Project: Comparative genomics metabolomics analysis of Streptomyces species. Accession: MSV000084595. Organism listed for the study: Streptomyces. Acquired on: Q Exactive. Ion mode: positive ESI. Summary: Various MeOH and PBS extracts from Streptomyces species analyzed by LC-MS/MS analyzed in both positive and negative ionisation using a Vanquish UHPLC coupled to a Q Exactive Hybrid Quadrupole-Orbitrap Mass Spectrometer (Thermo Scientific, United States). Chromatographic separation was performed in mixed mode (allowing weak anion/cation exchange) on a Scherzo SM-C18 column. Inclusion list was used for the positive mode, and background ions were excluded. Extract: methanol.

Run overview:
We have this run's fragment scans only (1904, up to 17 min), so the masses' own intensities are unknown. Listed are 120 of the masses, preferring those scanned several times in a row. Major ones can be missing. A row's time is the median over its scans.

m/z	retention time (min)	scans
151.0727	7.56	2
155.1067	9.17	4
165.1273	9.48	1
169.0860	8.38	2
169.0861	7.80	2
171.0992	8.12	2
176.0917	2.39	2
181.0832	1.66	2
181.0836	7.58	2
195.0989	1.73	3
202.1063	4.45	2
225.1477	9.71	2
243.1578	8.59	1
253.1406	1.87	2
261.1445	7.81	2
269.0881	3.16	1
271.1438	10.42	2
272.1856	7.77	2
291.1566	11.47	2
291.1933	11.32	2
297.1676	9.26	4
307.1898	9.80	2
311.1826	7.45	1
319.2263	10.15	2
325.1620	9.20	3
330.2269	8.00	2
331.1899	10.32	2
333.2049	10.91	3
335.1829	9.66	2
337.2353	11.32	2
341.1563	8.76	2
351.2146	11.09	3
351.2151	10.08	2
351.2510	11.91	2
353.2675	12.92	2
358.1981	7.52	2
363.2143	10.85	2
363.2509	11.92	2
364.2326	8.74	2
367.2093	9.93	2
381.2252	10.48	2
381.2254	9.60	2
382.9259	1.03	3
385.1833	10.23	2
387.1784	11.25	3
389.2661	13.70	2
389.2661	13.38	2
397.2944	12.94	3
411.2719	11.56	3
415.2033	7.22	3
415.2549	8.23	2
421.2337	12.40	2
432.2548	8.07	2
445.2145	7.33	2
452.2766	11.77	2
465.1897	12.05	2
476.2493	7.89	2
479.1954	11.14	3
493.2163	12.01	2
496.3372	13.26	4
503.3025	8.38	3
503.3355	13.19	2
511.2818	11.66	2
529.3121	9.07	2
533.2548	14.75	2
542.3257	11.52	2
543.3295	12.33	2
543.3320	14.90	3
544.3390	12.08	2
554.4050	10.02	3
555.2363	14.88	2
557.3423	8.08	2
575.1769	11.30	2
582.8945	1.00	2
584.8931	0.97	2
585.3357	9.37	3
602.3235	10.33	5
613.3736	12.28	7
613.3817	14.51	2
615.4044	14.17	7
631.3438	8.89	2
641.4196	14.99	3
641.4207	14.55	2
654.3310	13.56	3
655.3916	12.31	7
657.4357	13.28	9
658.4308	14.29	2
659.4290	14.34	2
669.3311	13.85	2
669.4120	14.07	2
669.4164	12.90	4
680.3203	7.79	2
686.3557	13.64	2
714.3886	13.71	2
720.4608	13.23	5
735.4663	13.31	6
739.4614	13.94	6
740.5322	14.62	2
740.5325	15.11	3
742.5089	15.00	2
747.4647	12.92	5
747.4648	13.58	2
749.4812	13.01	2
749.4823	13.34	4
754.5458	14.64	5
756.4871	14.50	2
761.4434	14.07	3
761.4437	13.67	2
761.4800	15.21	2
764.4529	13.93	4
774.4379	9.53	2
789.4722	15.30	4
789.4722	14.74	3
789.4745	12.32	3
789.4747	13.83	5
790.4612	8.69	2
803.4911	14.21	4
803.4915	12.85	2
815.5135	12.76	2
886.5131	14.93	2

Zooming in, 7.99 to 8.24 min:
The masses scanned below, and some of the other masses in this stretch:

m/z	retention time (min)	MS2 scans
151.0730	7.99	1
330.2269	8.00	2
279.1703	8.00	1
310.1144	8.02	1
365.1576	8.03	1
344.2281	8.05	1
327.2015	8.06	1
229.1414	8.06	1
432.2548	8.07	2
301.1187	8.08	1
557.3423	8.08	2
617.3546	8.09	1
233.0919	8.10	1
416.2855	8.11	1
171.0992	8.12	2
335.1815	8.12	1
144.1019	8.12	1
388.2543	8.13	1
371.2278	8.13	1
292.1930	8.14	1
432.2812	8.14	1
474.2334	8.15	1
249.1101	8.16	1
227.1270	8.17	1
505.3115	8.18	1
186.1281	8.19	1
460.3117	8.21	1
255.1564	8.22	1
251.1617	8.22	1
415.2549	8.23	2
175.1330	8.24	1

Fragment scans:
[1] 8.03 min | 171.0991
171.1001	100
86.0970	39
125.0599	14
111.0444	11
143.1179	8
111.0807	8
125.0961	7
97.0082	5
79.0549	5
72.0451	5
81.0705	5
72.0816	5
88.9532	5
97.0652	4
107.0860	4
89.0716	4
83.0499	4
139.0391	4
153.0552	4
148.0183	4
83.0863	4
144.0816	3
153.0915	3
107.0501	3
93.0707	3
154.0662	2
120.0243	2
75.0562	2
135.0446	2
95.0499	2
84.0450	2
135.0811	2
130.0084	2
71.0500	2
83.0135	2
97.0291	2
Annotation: Low-mass fragments fit 125.0599 C7H9O2+, 111.0444 C6H7O2+, 97.0652 C6H9O+, 95.0499 C6H7O+.

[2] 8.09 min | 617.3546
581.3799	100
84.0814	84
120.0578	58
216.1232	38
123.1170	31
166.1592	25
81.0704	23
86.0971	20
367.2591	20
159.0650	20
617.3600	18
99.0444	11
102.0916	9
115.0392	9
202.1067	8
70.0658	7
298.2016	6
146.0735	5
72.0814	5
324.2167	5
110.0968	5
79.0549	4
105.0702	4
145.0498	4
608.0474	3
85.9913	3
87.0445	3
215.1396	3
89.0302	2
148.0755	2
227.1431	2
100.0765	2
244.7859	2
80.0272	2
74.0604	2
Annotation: Neutral losses: HCl to 581.3799. Low-mass fragments fit 166.1592 C11H20N+, 123.1170 C9H15+, 115.0392 C5H7O3+, 102.0916 C5H12NO+, 99.0444 C5H7O2+, 86.0971 C5H12N+, 84.0814 C5H10N+, 81.0704 C6H9+, 70.0658 C4H8N+.

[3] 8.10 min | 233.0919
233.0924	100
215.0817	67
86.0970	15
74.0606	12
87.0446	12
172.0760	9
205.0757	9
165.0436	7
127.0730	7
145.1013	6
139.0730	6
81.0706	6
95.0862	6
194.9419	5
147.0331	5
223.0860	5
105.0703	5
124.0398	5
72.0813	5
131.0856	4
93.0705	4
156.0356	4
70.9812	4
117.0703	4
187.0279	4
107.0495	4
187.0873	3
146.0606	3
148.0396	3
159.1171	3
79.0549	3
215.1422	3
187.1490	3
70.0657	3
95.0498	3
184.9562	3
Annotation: Ion C12H13N2O3+, likely [M+H]+ of C12H12N2O3; structure open.
Chance of each structure for C12H12N2O3 [M+H]+: nalidixic acid, CCn1cc(C(=O)O)c(=O)c2ccc(C)nc21, p=0.35; 4-(4-oxo-3,4-dihydroquinazolin-2-yl)butanoic acid, O=C(O)CCCc1nc2ccccc2c(=O)[nH]1, p=0.04; not listed, p=0.61
Peak assignments: m/z 233.0924 precursor; m/z 215.0817 C12H11N2O2+ loss of H2O; m/z 187.0873 C11H11N2O+ loss of CH2O2; m/z 172.0760 C11H10NO+ loss of CH3NO2; m/z 148.0396 C8H6NO2+ loss of C4H7NO; m/z 146.0606 C9H8NO+ loss of C3H5NO2; m/z 145.1013 C11H13+ loss of CN2O3; m/z 131.0856 C10H11+ loss of C2H2N2O3; m/z 124.0398 C6H6NO2+ loss of C6H7NO; m/z 117.0703 C9H9+ loss of C3H4N2O3; m/z 107.0495 C7H7O+ loss of C5H6N2O2; m/z 105.0703 C8H9+ loss of C4H4N2O3; m/z 95.0498 C6H7O+ loss of C6H6N2O2; m/z 93.0705 C7H9+ loss of C5H4N2O3; m/z 87.0446 C4H7O2+ loss of C8H6N2O; m/z 81.0706 C6H9+ loss of C6H4N2O3; m/z 79.0549 C6H7+ loss of C6H6N2O3; m/z 74.0606 C3H8NO+ loss of C9H5NO2; m/z 70.0657 C4H8N+ loss of C8H5NO3

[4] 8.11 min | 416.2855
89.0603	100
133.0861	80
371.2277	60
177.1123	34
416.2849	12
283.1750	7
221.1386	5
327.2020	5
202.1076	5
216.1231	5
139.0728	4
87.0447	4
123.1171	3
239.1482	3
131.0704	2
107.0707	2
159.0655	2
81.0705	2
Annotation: Ion C18H42NO9+, likely [M+NH4]+ of C18H38O9; structure open.
Chance of each structure for C18H38O9 [M+NH4]+: 3,6,9,12,15,18,21,24-octaoxahexacosan-1-ol, CCOCCOCCOCCOCCOCCOCCOCCOCCO, p=0.41; not listed, p=0.59
Peak assignments: m/z 416.2849 precursor; m/z 371.2277 C16H35O9+ loss of C2H7N; m/z 327.2020 C14H31O8+ loss of C4H11NO; m/z 283.1750 C12H27O7+ loss of C6H15NO2; m/z 221.1386 C10H21O5+; m/z 216.1231 C10H18NO4+; m/z 202.1076 C9H16NO4+; m/z 177.1123 C8H17O4+; m/z 133.0861 C6H13O3+; m/z 89.0603 C4H9O2+; m/z 87.0447 C4H7O2+

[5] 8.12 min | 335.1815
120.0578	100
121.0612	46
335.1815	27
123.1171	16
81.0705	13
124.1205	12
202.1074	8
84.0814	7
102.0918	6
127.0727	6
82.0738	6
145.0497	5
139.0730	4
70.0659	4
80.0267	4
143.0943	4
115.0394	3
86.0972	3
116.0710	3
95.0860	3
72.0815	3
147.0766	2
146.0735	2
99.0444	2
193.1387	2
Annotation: Best ion formula, uncertain: C16H29ClNO4+. The selected precursor is its M+1 isotope peak.

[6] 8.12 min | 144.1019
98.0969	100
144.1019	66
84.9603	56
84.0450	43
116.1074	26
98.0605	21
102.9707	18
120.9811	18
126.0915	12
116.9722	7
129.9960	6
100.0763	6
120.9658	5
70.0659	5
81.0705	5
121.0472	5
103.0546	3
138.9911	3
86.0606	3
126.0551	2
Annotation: Best ion formula, uncertain: C7H14NO2+.
Peak assignments: m/z 144.1019 precursor; m/z 126.0915 C7H12NO+ loss of H2O; m/z 116.1074 C6H14NO+ loss of CO; m/z 100.0763 C5H10NO+ loss of C2H4O; m/z 98.0969 C6H12N+ loss of CH2O2; m/z 98.0605 C5H8NO+ loss of C2H6O; m/z 84.0450 C4H6NO+ loss of C3H8O; m/z 81.0705 C6H9+ loss of CH5NO2; m/z 70.0659 C4H8N+ loss of C3H6O2

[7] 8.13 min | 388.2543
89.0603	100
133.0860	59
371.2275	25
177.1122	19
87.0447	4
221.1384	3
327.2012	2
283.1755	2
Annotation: Octaethylene glycol, OCCOCCOCCOCCOCCOCCOCCOCCO; C16H34O9, [M+NH4]+. No standard was run.
Chance of each structure for C16H34O9 [M+NH4]+: Octaethylene glycol, OCCOCCOCCOCCOCCOCCOCCOCCO, p=0.91; not listed, p=0.09
Peak assignments: m/z 371.2275 C16H35O9+ loss of NH3; m/z 177.1122 C8H17O4+ (piece *CCOCCOCCOCCO); m/z 133.0860 C6H13O3+ (piece *CCOCCOCCO); m/z 89.0603 C4H9O2+ (piece *CCOCCO); m/z 87.0447 C4H7O2+

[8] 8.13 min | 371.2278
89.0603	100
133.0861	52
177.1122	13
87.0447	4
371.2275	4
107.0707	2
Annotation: Appears at about the same time as scan 7, and the two masses fit one molecule, C16H34O9, as [M+NH4]+ there and [M+H]+ here. The ion is then C16H35O9+.
Peak assignments: m/z 371.2275 precursor; m/z 177.1122 C8H17O4+ loss of C8H18O5; m/z 133.0861 C6H13O3+; m/z 89.0603 C4H9O2+

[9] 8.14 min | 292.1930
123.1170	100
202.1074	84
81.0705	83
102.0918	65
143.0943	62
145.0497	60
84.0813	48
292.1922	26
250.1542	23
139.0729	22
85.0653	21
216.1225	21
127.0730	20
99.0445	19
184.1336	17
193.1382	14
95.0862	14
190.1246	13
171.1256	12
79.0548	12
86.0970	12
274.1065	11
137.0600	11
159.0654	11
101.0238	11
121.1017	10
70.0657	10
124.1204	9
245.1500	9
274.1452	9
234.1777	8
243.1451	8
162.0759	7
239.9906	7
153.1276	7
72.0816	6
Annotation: Low-mass fragments fit 121.1017 C9H13+, 102.0918 C5H12NO+, 101.0238 C4H5O3+, 99.0445 C5H7O2+, 95.0862 C7H11+, 86.0970 C5H12N+, 85.0653 C5H9O+, 84.0813 C5H10N+, 81.0705 C6H9+, 79.0548 C6H7+, 70.0657 C4H8N+.

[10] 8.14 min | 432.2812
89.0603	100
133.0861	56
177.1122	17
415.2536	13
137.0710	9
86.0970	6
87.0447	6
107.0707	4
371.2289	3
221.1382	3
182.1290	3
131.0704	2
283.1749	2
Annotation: [M+NH4]+ of C18H38O10, probably Nonaethylene glycol, OCCOCCOCCOCCOCCOCCOCCOCCOCCO.
Chance of each structure for C18H38O10 [M+NH4]+: Nonaethylene glycol, OCCOCCOCCOCCOCCOCCOCCOCCOCCO, p=0.87; not listed, p=0.13
Peak assignments: m/z 415.2536 C18H39O10+ loss of NH3; m/z 177.1122 C8H17O4+ (piece *CCOCCOCCOCCO); m/z 133.0861 C6H13O3+ (piece *CCOCCOCCO); m/z 89.0603 C4H9O2+ (piece *CCOCCO); m/z 87.0447 C4H7O2+

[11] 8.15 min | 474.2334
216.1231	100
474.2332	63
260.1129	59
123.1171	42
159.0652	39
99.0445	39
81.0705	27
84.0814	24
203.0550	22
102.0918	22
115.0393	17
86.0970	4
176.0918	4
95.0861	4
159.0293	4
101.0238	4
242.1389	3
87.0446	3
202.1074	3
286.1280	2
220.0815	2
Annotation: Best ion formula, uncertain: C22H36NO10+.
Peak assignments: m/z 474.2332 precursor; m/z 260.1129 C11H18NO6+; m/z 216.1231 C10H18NO4+; m/z 203.0550 C8H11O6+; m/z 176.0918 C7H14NO4+; m/z 159.0652 C7H11O4+; m/z 159.0293 C6H7O5+; m/z 123.1171 C9H15+; m/z 115.0393 C5H7O3+; m/z 102.0918 C5H12NO+; m/z 99.0445 C5H7O2+; m/z 95.0861 C7H11+; m/z 86.0970 C5H12N+; m/z 84.0814 C5H10N+; m/z 81.0705 C6H9+

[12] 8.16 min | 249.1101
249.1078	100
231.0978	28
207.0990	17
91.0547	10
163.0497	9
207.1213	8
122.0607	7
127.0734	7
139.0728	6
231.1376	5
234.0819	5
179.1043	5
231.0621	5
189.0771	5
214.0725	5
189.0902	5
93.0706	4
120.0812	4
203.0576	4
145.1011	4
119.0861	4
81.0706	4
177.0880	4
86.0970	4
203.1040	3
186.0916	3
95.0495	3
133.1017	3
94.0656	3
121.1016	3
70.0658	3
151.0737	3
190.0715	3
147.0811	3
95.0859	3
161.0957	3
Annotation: Neutral losses: H2O + NH3 to 214.0725, C2H2O to 207.0990, CH2O2 to 203.1040, C2H4O2 to 189.0902. Low-mass fragments fit 145.1011 C11H13+, 133.1017 C10H13+, 121.1016 C9H13+, 120.0812 C8H10N+, 119.0861 C9H11+, 95.0859 C7H11+, 95.0495 C6H7O+, 94.0656 C6H8N+, 93.0706 C7H9+, 91.0547 C7H7+, 86.0970 C5H12N+, 70.0658 C4H8N+.

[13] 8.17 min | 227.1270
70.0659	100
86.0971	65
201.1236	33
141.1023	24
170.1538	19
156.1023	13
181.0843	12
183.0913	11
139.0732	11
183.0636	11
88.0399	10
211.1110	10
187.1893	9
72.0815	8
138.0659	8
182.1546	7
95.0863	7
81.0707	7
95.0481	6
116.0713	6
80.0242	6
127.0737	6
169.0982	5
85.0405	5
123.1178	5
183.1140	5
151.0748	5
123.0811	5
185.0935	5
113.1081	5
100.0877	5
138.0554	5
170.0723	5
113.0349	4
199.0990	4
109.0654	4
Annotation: Low-mass fragments fit 156.1023 C8H14NO2+, 123.0811 C8H11O+, 95.0863 C7H11+, 86.0971 C5H12N+, 80.0242 C3H2N3+, 72.0815 C4H10N+.

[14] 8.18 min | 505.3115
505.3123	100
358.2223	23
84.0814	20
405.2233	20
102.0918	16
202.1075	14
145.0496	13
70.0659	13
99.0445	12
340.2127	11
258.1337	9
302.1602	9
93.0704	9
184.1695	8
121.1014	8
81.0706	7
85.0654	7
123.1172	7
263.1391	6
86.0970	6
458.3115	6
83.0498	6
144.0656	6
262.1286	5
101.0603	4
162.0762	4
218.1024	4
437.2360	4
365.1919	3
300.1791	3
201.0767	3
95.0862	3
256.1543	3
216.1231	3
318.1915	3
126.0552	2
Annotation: Low-mass fragments fit 144.0656 C6H10NO3+, 126.0552 C6H8NO2+, 123.1172 C9H15+, 121.1014 C9H13+, 102.0918 C5H12NO+, 101.0603 C5H9O2+, 99.0445 C5H7O2+, 95.0862 C7H11+, 93.0704 C7H9+, 86.0970 C5H12N+, 85.0654 C5H9O+, 84.0814 C5H10N+, 83.0498 C5H7O+, 81.0706 C6H9+. Formula candidates: C24H45N2O9+, score 0.49.

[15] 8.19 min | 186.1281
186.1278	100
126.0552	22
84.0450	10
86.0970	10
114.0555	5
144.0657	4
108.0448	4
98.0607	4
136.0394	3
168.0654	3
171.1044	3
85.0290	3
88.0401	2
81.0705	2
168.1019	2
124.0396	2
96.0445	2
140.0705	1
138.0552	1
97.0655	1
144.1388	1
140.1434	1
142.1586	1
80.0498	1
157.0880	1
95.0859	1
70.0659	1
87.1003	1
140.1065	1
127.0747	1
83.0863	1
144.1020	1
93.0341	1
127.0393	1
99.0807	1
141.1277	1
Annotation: Low-mass fragments fit 81.0705 C6H9+, 80.0498 C5H6N+.

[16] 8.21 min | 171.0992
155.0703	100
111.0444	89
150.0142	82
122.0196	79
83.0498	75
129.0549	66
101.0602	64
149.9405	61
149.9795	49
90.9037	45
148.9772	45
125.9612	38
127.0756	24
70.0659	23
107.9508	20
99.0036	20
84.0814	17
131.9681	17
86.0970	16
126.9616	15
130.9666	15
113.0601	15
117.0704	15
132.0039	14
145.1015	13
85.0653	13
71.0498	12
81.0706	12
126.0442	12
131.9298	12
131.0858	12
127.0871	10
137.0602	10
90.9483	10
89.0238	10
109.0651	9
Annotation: Low-mass fragments fit 127.0871 C6H11N2O+, 127.0756 C7H11O2+, 113.0601 C6H9O2+, 111.0444 C6H7O2+, 101.0602 C5H9O2+.

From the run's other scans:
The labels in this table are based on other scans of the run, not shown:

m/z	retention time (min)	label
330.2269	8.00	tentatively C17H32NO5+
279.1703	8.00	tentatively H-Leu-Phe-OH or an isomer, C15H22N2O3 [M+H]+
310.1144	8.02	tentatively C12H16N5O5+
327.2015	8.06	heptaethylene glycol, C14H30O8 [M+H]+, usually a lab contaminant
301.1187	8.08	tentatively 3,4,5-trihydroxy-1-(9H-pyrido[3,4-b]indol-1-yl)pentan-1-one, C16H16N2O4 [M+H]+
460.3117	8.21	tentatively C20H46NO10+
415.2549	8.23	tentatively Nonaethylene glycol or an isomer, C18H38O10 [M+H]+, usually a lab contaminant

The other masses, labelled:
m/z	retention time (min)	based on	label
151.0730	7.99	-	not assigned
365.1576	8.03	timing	probably [M+K]+ of the molecule that gives 327.2015 (heptaethylene glycol), usually a lab contaminant
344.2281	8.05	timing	probably [M+NH4]+ of the molecule that gives 327.2015 (heptaethylene glycol), usually a lab contaminant
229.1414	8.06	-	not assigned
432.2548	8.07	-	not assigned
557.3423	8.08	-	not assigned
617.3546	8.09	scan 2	not assigned
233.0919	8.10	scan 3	probably C12H12N2O3 [M+H]+
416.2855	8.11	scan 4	probably C18H38O9 [M+NH4]+
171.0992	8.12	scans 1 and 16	not assigned
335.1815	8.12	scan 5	perhaps an isotope peak of C16H29ClNO4+
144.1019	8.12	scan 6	tentatively C7H14NO2+
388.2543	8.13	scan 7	Octaethylene glycol, C16H34O9 [M+NH4]+, usually a lab contaminant
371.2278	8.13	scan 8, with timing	probably [M+H]+ of the molecule that gives 388.2543 (Octaethylene glycol), usually a lab contaminant
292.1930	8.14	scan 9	not assigned
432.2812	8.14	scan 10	likely Nonaethylene glycol, C18H38O10 [M+NH4]+, usually a lab contaminant
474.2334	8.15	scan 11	tentatively C22H36NO10+
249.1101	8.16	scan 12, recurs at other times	not assigned (perhaps background, or a peak's tail)
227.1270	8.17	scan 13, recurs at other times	not assigned (perhaps background, or a peak's tail)
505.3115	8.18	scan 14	not assigned
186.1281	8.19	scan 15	not assigned
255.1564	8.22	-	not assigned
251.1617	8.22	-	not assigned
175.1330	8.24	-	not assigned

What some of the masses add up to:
- At 8.06 min, 3 masses probably come from one molecule, heptaethylene glycol (C14H30O8), usually a lab contaminant: 327.2015 [M+H]+, 344.2281 [M+NH4]+ and 365.1576 [M+K]+.
- At 8.13 min, 2 masses probably come from one molecule, Octaethylene glycol (C16H34O9), usually a lab contaminant: 388.2543 [M+NH4]+ and 371.2278 [M+H]+.